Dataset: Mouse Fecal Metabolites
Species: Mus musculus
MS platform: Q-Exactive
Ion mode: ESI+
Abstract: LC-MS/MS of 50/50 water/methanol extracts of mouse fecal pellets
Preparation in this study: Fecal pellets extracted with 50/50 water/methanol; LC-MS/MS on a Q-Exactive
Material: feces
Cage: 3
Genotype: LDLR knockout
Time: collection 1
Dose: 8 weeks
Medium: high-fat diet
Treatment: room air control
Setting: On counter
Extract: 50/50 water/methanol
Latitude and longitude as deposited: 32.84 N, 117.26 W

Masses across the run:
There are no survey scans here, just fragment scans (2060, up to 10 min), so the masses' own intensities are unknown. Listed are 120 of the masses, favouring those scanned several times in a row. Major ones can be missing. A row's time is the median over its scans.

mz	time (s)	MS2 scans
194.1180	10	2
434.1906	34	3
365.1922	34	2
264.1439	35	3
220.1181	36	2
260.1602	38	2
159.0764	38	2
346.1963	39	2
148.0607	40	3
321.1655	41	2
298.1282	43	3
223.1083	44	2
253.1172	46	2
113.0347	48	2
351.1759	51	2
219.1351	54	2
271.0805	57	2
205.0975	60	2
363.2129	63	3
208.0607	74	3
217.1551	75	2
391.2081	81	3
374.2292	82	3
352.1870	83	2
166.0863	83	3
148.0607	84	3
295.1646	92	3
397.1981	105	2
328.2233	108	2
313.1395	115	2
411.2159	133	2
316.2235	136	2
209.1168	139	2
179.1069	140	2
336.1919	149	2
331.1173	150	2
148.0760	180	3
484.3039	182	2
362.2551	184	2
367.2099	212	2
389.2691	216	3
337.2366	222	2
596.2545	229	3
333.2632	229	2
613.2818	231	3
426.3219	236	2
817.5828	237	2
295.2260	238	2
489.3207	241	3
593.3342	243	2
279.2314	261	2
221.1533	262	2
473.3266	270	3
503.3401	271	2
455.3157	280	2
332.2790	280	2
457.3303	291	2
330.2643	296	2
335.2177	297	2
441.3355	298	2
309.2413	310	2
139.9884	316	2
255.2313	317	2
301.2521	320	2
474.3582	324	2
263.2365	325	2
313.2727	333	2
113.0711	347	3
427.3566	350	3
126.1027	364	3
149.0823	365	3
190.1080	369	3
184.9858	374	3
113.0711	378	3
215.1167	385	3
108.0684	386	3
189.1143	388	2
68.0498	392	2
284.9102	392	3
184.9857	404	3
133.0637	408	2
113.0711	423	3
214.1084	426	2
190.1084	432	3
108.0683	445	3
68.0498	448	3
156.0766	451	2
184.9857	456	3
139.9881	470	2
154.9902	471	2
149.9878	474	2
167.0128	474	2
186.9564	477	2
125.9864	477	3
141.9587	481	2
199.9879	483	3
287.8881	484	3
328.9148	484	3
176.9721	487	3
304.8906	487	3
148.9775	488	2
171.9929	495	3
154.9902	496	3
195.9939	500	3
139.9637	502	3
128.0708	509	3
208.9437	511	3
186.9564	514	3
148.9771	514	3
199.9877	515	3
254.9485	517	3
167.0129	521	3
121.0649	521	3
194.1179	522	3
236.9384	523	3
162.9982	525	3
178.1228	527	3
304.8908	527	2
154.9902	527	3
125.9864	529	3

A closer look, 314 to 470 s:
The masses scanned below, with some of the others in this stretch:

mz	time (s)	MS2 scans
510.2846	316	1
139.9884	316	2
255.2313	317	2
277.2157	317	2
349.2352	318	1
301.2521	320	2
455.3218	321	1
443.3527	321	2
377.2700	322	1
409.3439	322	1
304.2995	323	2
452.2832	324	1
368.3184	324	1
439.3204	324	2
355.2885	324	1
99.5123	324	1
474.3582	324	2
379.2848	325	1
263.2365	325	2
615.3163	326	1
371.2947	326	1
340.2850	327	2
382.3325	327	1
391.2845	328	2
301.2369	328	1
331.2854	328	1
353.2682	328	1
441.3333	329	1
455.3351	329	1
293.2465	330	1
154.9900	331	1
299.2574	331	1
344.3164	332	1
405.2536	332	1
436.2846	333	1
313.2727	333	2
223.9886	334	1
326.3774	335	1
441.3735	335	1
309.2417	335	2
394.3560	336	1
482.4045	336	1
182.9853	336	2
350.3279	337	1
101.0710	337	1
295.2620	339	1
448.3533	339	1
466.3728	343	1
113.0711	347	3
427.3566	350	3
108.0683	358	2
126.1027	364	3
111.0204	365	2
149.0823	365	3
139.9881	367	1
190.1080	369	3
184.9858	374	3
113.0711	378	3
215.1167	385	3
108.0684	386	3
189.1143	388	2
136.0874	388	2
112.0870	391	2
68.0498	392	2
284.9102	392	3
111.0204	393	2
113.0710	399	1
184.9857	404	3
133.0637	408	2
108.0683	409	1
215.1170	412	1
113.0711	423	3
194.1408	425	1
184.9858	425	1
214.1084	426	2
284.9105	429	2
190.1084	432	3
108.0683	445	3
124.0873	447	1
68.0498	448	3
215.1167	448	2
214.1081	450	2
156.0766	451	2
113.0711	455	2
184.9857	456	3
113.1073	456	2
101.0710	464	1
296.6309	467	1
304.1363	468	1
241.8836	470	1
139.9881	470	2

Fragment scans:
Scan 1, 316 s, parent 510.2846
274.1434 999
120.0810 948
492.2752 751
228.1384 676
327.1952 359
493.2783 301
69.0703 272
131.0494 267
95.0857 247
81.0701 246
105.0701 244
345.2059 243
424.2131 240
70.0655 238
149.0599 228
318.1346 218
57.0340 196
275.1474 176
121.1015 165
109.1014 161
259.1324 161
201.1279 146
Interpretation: Losses from the precursor: H2O to 492.2752. Ranked ion formulas (unconfirmed): C30H40NO6+ 0.60; C23H45NO9P+ 0.34. Under C30H40NO6+: assigned ions: 492.2752 C30H38NO5+, 424.2131 C25H30NO5+, 345.2059 C21H29O4+, 327.1952 C21H27O3+, 318.1346 C17H20NO5+, 274.1434 C16H20NO3+, 259.1324 C16H19O3+, 228.1384 C15H18NO+, 201.1279 C14H17O+, 149.0599 C9H9O2+, 131.0494 C9H7O+, 120.0810 C8H10N+, 109.1014 C8H13+, 105.0701 C8H9+, 95.0857 C7H11+, 81.0701 C6H9+, 70.0655 C4H8N+, 69.0703 C5H9+, 57.0340 C3H5O+. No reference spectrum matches.

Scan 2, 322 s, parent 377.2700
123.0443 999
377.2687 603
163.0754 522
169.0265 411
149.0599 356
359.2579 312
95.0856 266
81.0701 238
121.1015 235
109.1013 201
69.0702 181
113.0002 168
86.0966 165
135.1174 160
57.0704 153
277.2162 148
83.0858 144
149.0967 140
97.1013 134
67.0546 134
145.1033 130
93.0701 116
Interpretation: Losses from the precursor: H2O to 359.2579. Fragments with one fitting formula: 135.1174 C10H15+, 109.1013 C8H13+, 97.1013 C7H13+, 95.0856 C7H11+, 93.0701 C7H9+, 86.0966 C5H12N+, 83.0858 C6H11+, 81.0701 C6H9+, 69.0702 C5H9+, 67.0546 C5H7+, 57.0704 C4H9+. Possible markers: 86.0966 (leucine or isoleucine immonium). No confident formula. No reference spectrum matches.

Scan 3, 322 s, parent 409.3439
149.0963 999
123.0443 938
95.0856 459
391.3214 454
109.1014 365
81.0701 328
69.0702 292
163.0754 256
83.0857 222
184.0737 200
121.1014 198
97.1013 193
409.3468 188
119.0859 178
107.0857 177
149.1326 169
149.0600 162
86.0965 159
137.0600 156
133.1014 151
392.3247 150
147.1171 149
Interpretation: Fragments with one fitting formula: 149.1326 C11H17+, 147.1171 C11H15+, 133.1014 C10H13+, 119.0859 C9H11+, 109.1014 C8H13+, 107.0857 C8H11+, 97.1013 C7H13+, 95.0856 C7H11+, 86.0965 C5H12N+, 83.0857 C6H11+, 81.0701 C6H9+, 69.0702 C5H9+. No confident formula. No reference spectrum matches.

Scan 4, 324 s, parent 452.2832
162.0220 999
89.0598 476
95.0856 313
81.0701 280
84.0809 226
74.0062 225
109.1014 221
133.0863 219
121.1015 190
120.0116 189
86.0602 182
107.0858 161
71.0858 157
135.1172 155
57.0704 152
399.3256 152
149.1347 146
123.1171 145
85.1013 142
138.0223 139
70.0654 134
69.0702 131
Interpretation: Tentative composition C25H42NO4S+. A better scan would help confirm this.
Structure candidates for C25H41NO4S [M+H]+, most likely first:
0.33 CC(=O)NC(CS(=O)CC=C(C)CCC=C(C)CCC=C(C)CCC=C(C)C)C(=O)O
0.67 none of these
Peak formulas, by exact mass:
57.0704 = C4H9+
69.0702 = C5H9+
70.0654 = C4H8N+
71.0858 = C5H11+
74.0062 = C2H4NS+
81.0701 = C6H9+
84.0809 = C5H10N+
85.1013 = C6H13+
86.0602 = C4H8NO+
95.0856 = C7H11+
107.0858 = C8H11+
109.1014 = C8H13+
120.0116 = C3H6NO2S+
123.1171 = C9H15+
135.1172 = C10H15+
138.0223 = C3H8NO3S+
162.0220 = C5H8NO3S+

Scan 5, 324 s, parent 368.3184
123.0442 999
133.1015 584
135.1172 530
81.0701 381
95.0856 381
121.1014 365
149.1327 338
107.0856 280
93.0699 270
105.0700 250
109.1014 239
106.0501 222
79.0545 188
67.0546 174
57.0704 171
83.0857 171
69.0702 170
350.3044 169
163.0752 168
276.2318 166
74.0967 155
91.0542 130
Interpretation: Fragments with one fitting formula: 149.1327 C11H17+, 135.1172 C10H15+, 133.1015 C10H13+, 109.1014 C8H13+, 107.0856 C8H11+, 106.0501 C3H8NO3+, 105.0700 C8H9+, 95.0856 C7H11+, 93.0699 C7H9+, 91.0542 C7H7+, 83.0857 C6H11+, 81.0701 C6H9+, 79.0545 C6H7+, 74.0967 C4H12N+, 69.0702 C5H9+, 67.0546 C5H7+, 57.0704 C4H9+. No confident formula. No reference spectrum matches.

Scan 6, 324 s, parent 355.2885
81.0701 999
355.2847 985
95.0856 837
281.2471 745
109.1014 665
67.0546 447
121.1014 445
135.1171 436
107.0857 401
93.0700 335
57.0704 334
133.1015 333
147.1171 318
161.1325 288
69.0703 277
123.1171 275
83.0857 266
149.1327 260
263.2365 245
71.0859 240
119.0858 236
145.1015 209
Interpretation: Fragments with one fitting formula: 149.1327 C11H17+, 147.1171 C11H15+, 145.1015 C11H13+, 135.1171 C10H15+, 133.1015 C10H13+, 123.1171 C9H15+, 119.0858 C9H11+, 109.1014 C8H13+, 107.0857 C8H11+, 95.0856 C7H11+, 93.0700 C7H9+, 83.0857 C6H11+, 81.0701 C6H9+, 71.0859 C5H11+, 69.0703 C5H9+, 67.0546 C5H7+, 57.0704 C4H9+. No confident formula. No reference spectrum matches.

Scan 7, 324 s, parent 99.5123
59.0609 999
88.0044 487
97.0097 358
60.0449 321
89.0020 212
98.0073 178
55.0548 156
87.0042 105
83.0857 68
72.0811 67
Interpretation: No confident formula. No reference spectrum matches.

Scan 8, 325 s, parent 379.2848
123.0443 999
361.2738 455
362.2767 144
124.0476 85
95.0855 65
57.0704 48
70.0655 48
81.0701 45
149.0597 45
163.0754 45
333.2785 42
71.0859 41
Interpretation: Tentative composition C23H39O4+. A better scan would help confirm this.
Peak formulas, by exact mass:
57.0704 = C4H9+
71.0859 = C5H11+
81.0701 = C6H9+
95.0855 = C7H11+
123.0443 = C7H7O2+
149.0597 = C9H9O2+
163.0754 = C10H11O2+
333.2785 = C22H37O2+ (loss of CH2O2)
361.2738 = C23H37O3+ (loss of H2O)

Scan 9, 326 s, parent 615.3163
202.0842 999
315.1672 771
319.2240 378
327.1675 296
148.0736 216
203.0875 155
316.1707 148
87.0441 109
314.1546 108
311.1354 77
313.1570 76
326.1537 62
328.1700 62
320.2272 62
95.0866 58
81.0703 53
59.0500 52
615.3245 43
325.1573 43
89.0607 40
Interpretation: Tentative composition C33H44N4NaO6+.
Peak formulas, by exact mass:
59.0500 = C3H7O+
81.0703 = C6H9+
87.0441 = C4H7O2+
95.0866 = C7H11+
148.0736 = C7H11NNaO+
202.0842 = C10H13NNaO2+
314.1546 = C22H20NO+

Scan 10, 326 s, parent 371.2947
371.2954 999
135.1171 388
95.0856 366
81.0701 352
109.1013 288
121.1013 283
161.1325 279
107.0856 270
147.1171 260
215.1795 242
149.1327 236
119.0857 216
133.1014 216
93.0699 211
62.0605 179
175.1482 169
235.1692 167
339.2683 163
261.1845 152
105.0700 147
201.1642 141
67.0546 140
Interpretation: Likely Methyl Deoxycholate, COC(=O)CCC(C)C1CCC2C3CCC4CC(O)CCC4(C)C3CC(O)C12C or a close isomer (C25H42O4, [M+H-2H2O]+). Likely class: Steroids and steroid derivatives.
Structure candidates, most likely first:
0.48 Methyl Deoxycholate, COC(=O)CCC(C)C1CCC2C3CCC4CC(O)CCC4(C)C3CC(O)C12C as [M+H-2H2O]+
0.06 COC(=O)CCC(C)C1CCC2C3C(O)CC4CC(O)CCC4(C)C3CCC12C as [M+H-2H2O]+
0.05 COC(=O)CCC(C)C1CCC2C3CCC4C=CCCC4(C)C3CC(O)C12C as [M+H-H2O]+
0.05 COC(=O)CCC(C)C1CCC2C3CCC4CC(O)CCC4(C)C3C(O)CC12C as [M+H-2H2O]+
0.03 CC(CCC(=O)O)C1(C)CCC2C3C(O)CC4CC(O)CCC4(C)C3CCC21C as [M+H-2H2O]+
0.33 none of these
Peak formulas, by exact mass:
67.0546 = C5H7+
81.0701 = C6H9+
93.0699 = C7H9+
95.0856 = C7H11+
105.0700 = C8H9+
107.0856 = C8H11+
109.1013 = C8H13+
119.0857 = C9H11+
133.1014 = C10H13+
135.1171 = C10H15+
147.1171 = C11H15+
149.1327 = C11H17+
161.1325 = C12H17+
175.1482 = C13H19+
201.1642 = C15H21+
215.1795 = C16H23+
235.1692 = C15H23O2+
261.1845 = C17H25O2+
339.2683 = C24H35O+ (loss of CH4O)
371.2954 = C25H39O2+ (precursor)

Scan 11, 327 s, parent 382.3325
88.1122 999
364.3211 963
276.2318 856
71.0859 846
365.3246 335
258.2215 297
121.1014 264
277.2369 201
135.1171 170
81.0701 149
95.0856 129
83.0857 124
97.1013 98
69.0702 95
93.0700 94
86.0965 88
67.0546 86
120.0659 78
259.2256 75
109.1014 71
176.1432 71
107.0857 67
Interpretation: Likely formula C23H43NO3 ([M+H]+, ion C23H44NO3+).
Peak formulas, by exact mass:
67.0546 = C5H7+
69.0702 = C5H9+
71.0859 = C5H11+
81.0701 = C6H9+
83.0857 = C6H11+
86.0965 = C5H12N+
88.1122 = C5H14N+
93.0700 = C7H9+
95.0856 = C7H11+
97.1013 = C7H13+
107.0857 = C8H11+
109.1014 = C8H13+
120.0659 = C4H10NO3+
135.1171 = C10H15+
176.1432 = C12H18N+
364.3211 = C23H42NO2+ (loss of H2O)

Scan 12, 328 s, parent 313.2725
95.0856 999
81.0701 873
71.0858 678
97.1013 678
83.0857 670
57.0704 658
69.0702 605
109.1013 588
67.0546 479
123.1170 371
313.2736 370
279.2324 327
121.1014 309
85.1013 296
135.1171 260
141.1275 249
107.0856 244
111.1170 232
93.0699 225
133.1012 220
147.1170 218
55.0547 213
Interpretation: Ion formula C19H37O3+; adduct and structure open. A better scan would help confirm this.
Peak formulas, by exact mass:
55.0547 = C4H7+
57.0704 = C4H9+
67.0546 = C5H7+
69.0702 = C5H9+
71.0858 = C5H11+
81.0701 = C6H9+
83.0857 = C6H11+
85.1013 = C6H13+
93.0699 = C7H9+
95.0856 = C7H11+
97.1013 = C7H13+
107.0856 = C8H11+
109.1013 = C8H13+
111.1170 = C8H15+
123.1170 = C9H15+
133.1012 = C10H13+
135.1171 = C10H15+
141.1275 = C9H17O+
147.1170 = C11H15+
279.2324 = C18H31O2+
313.2736 = C19H37O3+ (precursor)

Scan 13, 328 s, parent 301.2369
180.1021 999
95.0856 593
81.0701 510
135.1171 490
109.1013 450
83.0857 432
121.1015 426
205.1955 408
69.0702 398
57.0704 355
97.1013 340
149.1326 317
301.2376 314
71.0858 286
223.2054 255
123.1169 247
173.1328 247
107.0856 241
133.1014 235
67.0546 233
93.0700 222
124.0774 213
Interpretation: Likely formula C17H32O4 ([M+H]+, ion C17H33O4+).
Peak formulas, by exact mass:
57.0704 = C4H9+
67.0546 = C5H7+
69.0702 = C5H9+
71.0858 = C5H11+
81.0701 = C6H9+
83.0857 = C6H11+
93.0700 = C7H9+
95.0856 = C7H11+
97.1013 = C7H13+
107.0856 = C8H11+
109.1013 = C8H13+
123.1169 = C9H15+
133.1014 = C10H13+
135.1171 = C10H15+
149.1326 = C11H17+
205.1955 = C15H25+
223.2054 = C15H27O+ (loss of C2H6O3)
301.2376 = C17H33O4+ (precursor)

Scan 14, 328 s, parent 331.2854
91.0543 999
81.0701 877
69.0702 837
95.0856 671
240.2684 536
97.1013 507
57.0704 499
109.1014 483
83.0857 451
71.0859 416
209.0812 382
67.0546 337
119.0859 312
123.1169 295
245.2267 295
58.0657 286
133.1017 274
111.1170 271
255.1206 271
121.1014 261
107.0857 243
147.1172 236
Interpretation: Tentatively methyl 8,9-dihydroxyoctadecanoate, CCCCCCCCCC(O)C(O)CCCCCCC(=O)OC or a related isomer (C19H38O4, [M+H]+). Likely class: Fatty Acyls.
Peak formulas, by exact mass:
57.0704 = C4H9+
67.0546 = C5H7+
69.0702 = C5H9+
71.0859 = C5H11+
81.0701 = C6H9+
83.0857 = C6H11+
91.0543 = C7H7+
95.0856 = C7H11+
97.1013 = C7H13+
107.0857 = C8H11+
109.1014 = C8H13+
111.1170 = C8H15+
119.0859 = C9H11+
123.1169 = C9H15+
133.1017 = C10H13+
147.1172 = C11H15+
245.2267 = C18H29+

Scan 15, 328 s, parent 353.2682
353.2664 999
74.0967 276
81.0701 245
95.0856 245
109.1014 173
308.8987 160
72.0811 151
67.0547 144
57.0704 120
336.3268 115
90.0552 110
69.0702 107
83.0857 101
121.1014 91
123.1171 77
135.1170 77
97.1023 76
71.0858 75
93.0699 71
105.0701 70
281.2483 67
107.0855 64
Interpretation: Elutes with scan 14, and the two masses fit one molecule, C19H38O4, as [M+H]+ there and [M+Na]+ here. The ion is then C19H38NaO4+.
Peak formulas, by exact mass:
57.0704 = C4H9+
67.0547 = C5H7+
69.0702 = C5H9+
71.0858 = C5H11+
81.0701 = C6H9+
83.0857 = C6H11+
93.0699 = C7H9+
95.0856 = C7H11+
97.1023 = C7H13+
105.0701 = C8H9+
107.0855 = C8H11+
109.1014 = C8H13+
123.1171 = C9H15+
135.1170 = C10H15+
281.2483 = C18H33O2+
353.2664 = C19H38NaO4+ (precursor)

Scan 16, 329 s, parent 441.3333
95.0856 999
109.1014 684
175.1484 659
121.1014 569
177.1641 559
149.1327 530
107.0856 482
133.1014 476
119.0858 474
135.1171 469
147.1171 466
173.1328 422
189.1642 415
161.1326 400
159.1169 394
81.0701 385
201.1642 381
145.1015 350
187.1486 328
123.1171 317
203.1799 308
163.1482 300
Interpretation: Fragments with one fitting formula: 173.1328 C13H17+, 163.1482 C12H19+, 161.1326 C12H17+, 159.1169 C12H15+, 149.1327 C11H17+, 147.1171 C11H15+, 145.1015 C11H13+, 135.1171 C10H15+, 133.1014 C10H13+, 123.1171 C9H15+, 119.0858 C9H11+, 109.1014 C8H13+, 107.0856 C8H11+, 95.0856 C7H11+, 81.0701 C6H9+. Ranked ion formulas (unconfirmed): C24H45N2O5+ 0.15. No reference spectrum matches.

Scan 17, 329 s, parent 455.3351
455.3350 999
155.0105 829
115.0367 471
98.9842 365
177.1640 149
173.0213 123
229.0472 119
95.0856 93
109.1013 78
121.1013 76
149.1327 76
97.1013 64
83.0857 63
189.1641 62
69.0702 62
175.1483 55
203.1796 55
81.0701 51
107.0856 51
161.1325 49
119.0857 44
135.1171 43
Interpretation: Tentative composition C24H48NaO6+. A better scan would help confirm this.
Peak formulas, by exact mass:
69.0702 = C5H9+
81.0701 = C6H9+
83.0857 = C6H11+
95.0856 = C7H11+
97.1013 = C7H13+
107.0856 = C8H11+
109.1013 = C8H13+
115.0367 = C3H8NaO3+
119.0857 = C9H11+
135.1171 = C10H15+
149.1327 = C11H17+
161.1325 = C12H17+
175.1483 = C13H19+
177.1640 = C13H21+
189.1641 = C14H21+
203.1796 = C15H23+
455.3350 = C24H48NaO6+ (precursor)

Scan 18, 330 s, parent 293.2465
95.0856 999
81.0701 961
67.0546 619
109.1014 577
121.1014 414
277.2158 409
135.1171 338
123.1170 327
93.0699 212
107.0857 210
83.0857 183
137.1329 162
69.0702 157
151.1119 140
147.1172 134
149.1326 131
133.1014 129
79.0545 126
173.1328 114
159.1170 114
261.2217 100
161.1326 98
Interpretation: A weak lead: FA 18:3 methyl ester, C19H32O2, [M+H]+.
Peak formulas, by exact mass:
67.0546 = C5H7+
69.0702 = C5H9+
79.0545 = C6H7+
81.0701 = C6H9+
83.0857 = C6H11+
93.0699 = C7H9+
95.0856 = C7H11+
107.0857 = C8H11+
109.1014 = C8H13+
123.1170 = C9H15+
133.1014 = C10H13+
135.1171 = C10H15+
137.1329 = C10H17+
147.1172 = C11H15+
149.1326 = C11H17+
151.1119 = C10H15O+
159.1170 = C12H15+
161.1326 = C12H17+
261.2217 = C18H29O+ (loss of CH4O)
277.2158 = C18H29O2+ (loss of CH4)

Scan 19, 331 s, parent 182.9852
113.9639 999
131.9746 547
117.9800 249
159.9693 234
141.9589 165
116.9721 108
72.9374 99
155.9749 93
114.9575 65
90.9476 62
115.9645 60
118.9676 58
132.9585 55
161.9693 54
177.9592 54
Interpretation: Reads as inorganic or metal-containing ion.

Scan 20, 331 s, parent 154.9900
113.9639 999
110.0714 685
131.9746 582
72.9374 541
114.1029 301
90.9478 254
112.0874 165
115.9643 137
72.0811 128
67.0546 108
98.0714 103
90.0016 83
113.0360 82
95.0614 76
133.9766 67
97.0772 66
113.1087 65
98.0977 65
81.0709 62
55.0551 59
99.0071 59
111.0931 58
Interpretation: Probably not a sample metabolite as such: iron adduct ion, FeC4H7N2O+.

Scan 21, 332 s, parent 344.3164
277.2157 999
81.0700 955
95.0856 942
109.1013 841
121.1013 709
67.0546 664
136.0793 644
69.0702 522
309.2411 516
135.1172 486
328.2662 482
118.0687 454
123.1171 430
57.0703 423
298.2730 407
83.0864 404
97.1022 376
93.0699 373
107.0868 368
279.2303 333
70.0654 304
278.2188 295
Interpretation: Tentative composition C20H42NO3+.
Peak formulas, by exact mass:
57.0703 = C4H9+
67.0546 = C5H7+
69.0702 = C5H9+
81.0700 = C6H9+
83.0864 = C6H11+
93.0699 = C7H9+
95.0856 = C7H11+
97.1022 = C7H13+
107.0868 = C8H11+
109.1013 = C8H13+
123.1171 = C9H15+
135.1172 = C10H15+
298.2730 = C18H36NO2+ (loss of C2H6O)

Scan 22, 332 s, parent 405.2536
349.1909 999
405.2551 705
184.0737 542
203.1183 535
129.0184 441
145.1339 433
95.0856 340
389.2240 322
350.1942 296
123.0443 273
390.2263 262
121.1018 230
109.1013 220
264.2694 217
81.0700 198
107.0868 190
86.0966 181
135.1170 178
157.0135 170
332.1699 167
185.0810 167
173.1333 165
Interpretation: Losses from the precursor: C4H8 to 349.1909. Fragments with one fitting formula: 173.1333 C13H17+, 135.1170 C10H15+, 109.1013 C8H13+, 107.0868 C8H11+, 95.0856 C7H11+, 86.0966 C5H12N+, 81.0700 C6H9+. No confident formula. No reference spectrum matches.

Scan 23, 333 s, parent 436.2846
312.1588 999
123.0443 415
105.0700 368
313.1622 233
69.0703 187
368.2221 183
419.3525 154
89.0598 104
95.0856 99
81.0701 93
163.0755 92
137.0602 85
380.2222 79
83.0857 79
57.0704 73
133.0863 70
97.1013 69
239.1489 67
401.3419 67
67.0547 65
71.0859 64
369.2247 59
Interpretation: Likely formula C28H37NO3 ([M+H]+, ion C28H38NO3+).
Peak formulas, by exact mass:
57.0704 = C4H9+
67.0547 = C5H7+
69.0703 = C5H9+
71.0859 = C5H11+
81.0701 = C6H9+
83.0857 = C6H11+
95.0856 = C7H11+
97.1013 = C7H13+
105.0700 = C8H9+
123.0443 = C7H7O2+
137.0602 = C8H9O2+
163.0755 = C10H11O2+
312.1588 = C19H22NO3+
368.2221 = C23H30NO3+ (loss of C5H8)
380.2222 = C24H30NO3+ (loss of C4H8)

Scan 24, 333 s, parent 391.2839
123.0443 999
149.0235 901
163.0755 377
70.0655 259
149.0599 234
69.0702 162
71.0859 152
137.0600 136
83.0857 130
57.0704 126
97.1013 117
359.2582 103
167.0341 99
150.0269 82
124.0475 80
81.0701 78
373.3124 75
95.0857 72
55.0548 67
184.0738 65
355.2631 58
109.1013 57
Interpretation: Losses from the precursor: CH4O to 359.2582. Fragments with one fitting formula: 109.1013 C8H13+, 97.1013 C7H13+, 95.0857 C7H11+, 83.0857 C6H11+, 81.0701 C6H9+, 71.0859 C5H11+, 70.0655 C4H8N+, 69.0702 C5H9+, 57.0704 C4H9+, 55.0548 C4H7+. Possible markers: 70.0655 (proline immonium). No confident formula. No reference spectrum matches.

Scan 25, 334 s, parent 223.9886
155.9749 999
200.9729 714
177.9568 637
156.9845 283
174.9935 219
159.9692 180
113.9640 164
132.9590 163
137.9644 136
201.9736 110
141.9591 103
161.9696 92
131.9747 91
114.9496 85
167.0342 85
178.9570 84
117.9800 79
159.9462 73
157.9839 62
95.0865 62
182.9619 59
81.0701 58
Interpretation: Reads as inorganic or metal-containing ion.

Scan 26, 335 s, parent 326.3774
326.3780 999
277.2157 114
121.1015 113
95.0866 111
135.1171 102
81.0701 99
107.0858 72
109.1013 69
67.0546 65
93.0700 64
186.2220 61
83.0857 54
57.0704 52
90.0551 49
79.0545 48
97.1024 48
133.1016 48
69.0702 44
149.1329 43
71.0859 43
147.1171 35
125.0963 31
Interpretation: Tentative composition C22H48N+. A better scan would help confirm this.

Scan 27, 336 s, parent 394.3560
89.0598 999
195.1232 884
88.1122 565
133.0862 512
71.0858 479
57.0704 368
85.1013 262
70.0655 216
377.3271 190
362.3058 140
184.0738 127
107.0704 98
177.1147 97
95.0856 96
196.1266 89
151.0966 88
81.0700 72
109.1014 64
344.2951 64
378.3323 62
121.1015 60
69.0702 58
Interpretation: Ion formula C21H48NO5+; adduct and structure open. Likely class: Organooxygen compounds. A better scan would help confirm this.
Peak formulas, by exact mass:
57.0704 = C4H9+
69.0702 = C5H9+
71.0858 = C5H11+
81.0700 = C6H9+
85.1013 = C6H13+
95.0856 = C7H11+
107.0704 = C4H11O3+
109.1014 = C8H13+
151.0966 = C6H15O4+
195.1232 = C8H19O5+
377.3271 = C21H45O5+ (loss of NH3)

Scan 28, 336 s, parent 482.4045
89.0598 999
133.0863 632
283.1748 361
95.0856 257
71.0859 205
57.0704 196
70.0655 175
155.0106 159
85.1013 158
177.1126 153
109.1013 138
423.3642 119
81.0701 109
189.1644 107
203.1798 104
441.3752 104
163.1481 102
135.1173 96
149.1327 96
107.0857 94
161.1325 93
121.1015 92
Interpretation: Likely formula C25H52O7 ([M+NH4]+, ion C25H56NO7+). Likely class: Organooxygen compounds. A better scan would help confirm this.
Peak formulas, by exact mass:
57.0704 = C4H9+
71.0859 = C5H11+
81.0701 = C6H9+
85.1013 = C6H13+
95.0856 = C7H11+
107.0857 = C8H11+
109.1013 = C8H13+
135.1173 = C10H15+
149.1327 = C11H17+
161.1325 = C12H17+
163.1481 = C12H19+
189.1644 = C14H21+
203.1798 = C15H23+
283.1748 = C12H27O7+

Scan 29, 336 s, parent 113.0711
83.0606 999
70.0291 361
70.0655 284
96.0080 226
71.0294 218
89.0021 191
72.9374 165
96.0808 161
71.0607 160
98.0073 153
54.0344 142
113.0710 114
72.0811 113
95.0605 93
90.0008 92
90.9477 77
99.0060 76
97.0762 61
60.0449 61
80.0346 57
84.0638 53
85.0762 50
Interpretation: Losses from the precursor: CH2O to 83.0606, C2H2O to 71.0607, HNCO to 70.0655. Ranked ion formulas (unconfirmed): C5H9N2O+ 0.63. The first would be C5H8N2O as [M+H]+. Under C5H9N2O+: fragment formulas: 95.0605 C5H7N2+, 85.0762 C4H9N2+, 83.0606 C4H7N2+, 71.0607 C3H7N2+, 70.0655 C4H8N+, 70.0291 C3H4NO+, 60.0449 C2H6NO+, 54.0344 C3H4N+. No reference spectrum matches.

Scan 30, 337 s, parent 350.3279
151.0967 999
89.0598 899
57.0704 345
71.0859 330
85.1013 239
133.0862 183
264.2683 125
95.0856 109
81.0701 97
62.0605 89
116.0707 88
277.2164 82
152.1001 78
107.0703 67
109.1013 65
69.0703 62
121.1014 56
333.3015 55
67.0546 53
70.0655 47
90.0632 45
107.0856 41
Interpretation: Tentatively 2-[2-(2-tridecoxyethoxy)ethoxy]ethanol, CCCCCCCCCCCCCOCCOCCOCCO or a related isomer (C19H40O4, [M+NH4]+). Likely class: Organooxygen compounds.
Peak formulas, by exact mass:
57.0704 = C4H9+
67.0546 = C5H7+
69.0703 = C5H9+
71.0859 = C5H11+
81.0701 = C6H9+
85.1013 = C6H13+
95.0856 = C7H11+
107.0703 = C4H11O3+
107.0856 = C8H11+
109.1013 = C8H13+
151.0967 = C6H15O4+
264.2683 = C18H34N+
333.3015 = C19H41O4+ (loss of NH3)

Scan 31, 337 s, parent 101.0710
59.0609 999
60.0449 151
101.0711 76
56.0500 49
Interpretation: Likely formula C4H8N2O ([M+H]+, ion C4H9N2O+).
Peak formulas, by exact mass:
56.0500 = C3H6N+ (loss of CH3NO)
59.0609 = C2H7N2+ (loss of C2H2O)
60.0449 = C2H6NO+ (loss of C2H3N)
101.0711 = C4H9N2O+ (precursor)

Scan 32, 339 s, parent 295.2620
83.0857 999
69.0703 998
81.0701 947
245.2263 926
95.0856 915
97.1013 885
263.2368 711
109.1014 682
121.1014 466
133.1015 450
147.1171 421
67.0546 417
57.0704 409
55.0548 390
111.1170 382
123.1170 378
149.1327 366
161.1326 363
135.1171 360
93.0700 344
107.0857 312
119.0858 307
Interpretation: A weak lead: FA 18:1;O methyl ester, C19H36O3, [M+H-H2O]+.
Peak formulas, by exact mass:
55.0548 = C4H7+
57.0704 = C4H9+
67.0546 = C5H7+
69.0703 = C5H9+
81.0701 = C6H9+
83.0857 = C6H11+
93.0700 = C7H9+
95.0856 = C7H11+
97.1013 = C7H13+
107.0857 = C8H11+
109.1014 = C8H13+
111.1170 = C8H15+
119.0858 = C9H11+
123.1170 = C9H15+
133.1015 = C10H13+
135.1171 = C10H15+
147.1171 = C11H15+
149.1327 = C11H17+
161.1326 = C12H17+
245.2263 = C18H29+
263.2368 = C18H31O+ (loss of CH4O)

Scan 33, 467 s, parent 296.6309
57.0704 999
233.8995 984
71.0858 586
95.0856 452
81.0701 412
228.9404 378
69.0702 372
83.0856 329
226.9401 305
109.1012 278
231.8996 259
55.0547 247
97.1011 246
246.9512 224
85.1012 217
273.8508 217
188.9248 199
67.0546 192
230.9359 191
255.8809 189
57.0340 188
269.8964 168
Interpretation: Fragments with one fitting formula: 95.0856 C7H11+, 85.1012 C6H13+, 83.0856 C6H11+, 81.0701 C6H9+, 71.0858 C5H11+, 69.0702 C5H9+, 67.0546 C5H7+, 57.0704 C4H9+, 57.0340 C3H5O+, 55.0547 C4H7+. No confident formula. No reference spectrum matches.

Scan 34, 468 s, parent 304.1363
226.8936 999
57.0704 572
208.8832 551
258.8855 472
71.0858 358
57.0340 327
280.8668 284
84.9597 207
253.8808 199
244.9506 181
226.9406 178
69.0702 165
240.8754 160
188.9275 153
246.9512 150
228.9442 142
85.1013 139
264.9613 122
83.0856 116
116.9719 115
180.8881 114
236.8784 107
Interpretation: Fragments with one fitting formula: 85.1013 C6H13+, 83.0856 C6H11+, 71.0858 C5H11+, 69.0702 C5H9+, 57.0704 C4H9+, 57.0340 C3H5O+. No confident formula. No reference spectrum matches.

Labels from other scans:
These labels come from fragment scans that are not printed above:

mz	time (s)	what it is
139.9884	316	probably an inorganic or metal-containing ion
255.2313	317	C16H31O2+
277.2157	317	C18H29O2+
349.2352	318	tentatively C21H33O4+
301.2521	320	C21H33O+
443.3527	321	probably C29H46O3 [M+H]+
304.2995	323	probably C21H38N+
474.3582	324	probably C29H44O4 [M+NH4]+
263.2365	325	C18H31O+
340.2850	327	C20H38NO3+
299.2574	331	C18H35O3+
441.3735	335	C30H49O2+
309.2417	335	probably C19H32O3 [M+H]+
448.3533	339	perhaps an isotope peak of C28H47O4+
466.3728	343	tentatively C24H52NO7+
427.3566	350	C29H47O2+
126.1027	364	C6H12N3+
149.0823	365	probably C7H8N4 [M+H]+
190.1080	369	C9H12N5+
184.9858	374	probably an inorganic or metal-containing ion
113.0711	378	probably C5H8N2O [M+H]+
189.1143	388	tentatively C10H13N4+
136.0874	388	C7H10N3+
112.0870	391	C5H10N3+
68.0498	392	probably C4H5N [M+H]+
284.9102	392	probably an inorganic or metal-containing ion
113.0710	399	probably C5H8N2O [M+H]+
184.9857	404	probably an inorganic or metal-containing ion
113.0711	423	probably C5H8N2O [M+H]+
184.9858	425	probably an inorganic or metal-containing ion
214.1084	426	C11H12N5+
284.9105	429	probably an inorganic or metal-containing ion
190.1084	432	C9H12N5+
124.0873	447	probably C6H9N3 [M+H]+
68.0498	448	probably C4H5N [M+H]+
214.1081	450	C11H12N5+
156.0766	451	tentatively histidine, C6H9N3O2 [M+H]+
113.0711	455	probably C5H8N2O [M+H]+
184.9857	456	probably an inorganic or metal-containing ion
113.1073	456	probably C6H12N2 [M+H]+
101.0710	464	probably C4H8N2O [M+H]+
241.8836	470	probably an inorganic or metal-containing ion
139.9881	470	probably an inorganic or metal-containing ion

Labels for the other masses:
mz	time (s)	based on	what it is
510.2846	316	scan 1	unknown
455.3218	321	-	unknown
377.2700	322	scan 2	unknown
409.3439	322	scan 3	unknown
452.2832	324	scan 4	tentatively C25H42NO4S+
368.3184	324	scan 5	unknown
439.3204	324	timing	probably [M+H-H2O]+ of the molecule that gives 474.3582 (C29H44O4)
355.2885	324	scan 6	unknown
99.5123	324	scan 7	unknown
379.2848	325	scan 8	tentatively C23H39O4+
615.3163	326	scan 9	tentatively C33H44N4NaO6+
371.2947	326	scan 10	likely Methyl Deoxycholate or an isomer, C25H42O4 [M+H-2H2O]+
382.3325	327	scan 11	probably C23H43NO3 [M+H]+
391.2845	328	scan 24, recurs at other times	unknown (perhaps background, or a peak's tail)
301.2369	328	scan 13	probably C17H32O4 [M+H]+
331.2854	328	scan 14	tentatively methyl 8,9-dihydroxyoctadecanoate or an isomer, C19H38O4 [M+H]+
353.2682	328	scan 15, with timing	probably [M+Na]+ of the molecule that gives 331.2854 (tentatively methyl 8,9-dihydroxyoctadecanoate or an isomer)
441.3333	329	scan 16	unknown
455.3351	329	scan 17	tentatively C24H48NaO6+
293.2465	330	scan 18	tentatively FA 18:3 methyl ester, C19H32O2 [M+H]+
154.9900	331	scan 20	probably an iron adduct ion
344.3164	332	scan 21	tentatively C20H42NO3+
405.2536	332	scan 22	unknown
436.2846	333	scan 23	probably C28H37NO3 [M+H]+
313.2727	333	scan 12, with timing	probably [M+H-H2O]+ of the molecule that gives 331.2854 (tentatively methyl 8,9-dihydroxyoctadecanoate or an isomer)
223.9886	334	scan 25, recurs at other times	probably an inorganic or metal-containing ion (perhaps background, or a peak's tail)
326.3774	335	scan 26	tentatively C22H48N+
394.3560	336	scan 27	probably C21H48NO5+
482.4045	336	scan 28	probably C25H52O7 [M+NH4]+
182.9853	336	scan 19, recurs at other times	probably an inorganic or metal-containing ion (perhaps background, or a peak's tail)
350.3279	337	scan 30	tentatively 2-[2-(2-tridecoxyethoxy)ethoxy]ethanol or an isomer, C19H40O4 [M+NH4]+, usually a lab contaminant
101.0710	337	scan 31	probably C4H8N2O [M+H]+
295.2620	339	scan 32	tentatively FA 18:1;O methyl ester, C19H36O3 [M+H-H2O]+
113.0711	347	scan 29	unknown
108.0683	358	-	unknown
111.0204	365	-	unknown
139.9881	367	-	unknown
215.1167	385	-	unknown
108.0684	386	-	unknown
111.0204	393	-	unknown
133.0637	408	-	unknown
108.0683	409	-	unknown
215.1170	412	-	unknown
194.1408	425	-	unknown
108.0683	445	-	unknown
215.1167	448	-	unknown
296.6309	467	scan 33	unknown
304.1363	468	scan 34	unknown

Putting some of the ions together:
- At 324 s, 2 masses probably come from one molecule, C29H44O4: 474.3582 [M+NH4]+ and 439.3204 [M+H-H2O]+.
- At 328 s, 3 masses probably come from one molecule, tentatively methyl 8,9-dihydroxyoctadecanoate or an isomer (C19H38O4): 331.2854 [M+H]+, 353.2682 [M+Na]+ and 313.2727 [M+H-H2O]+.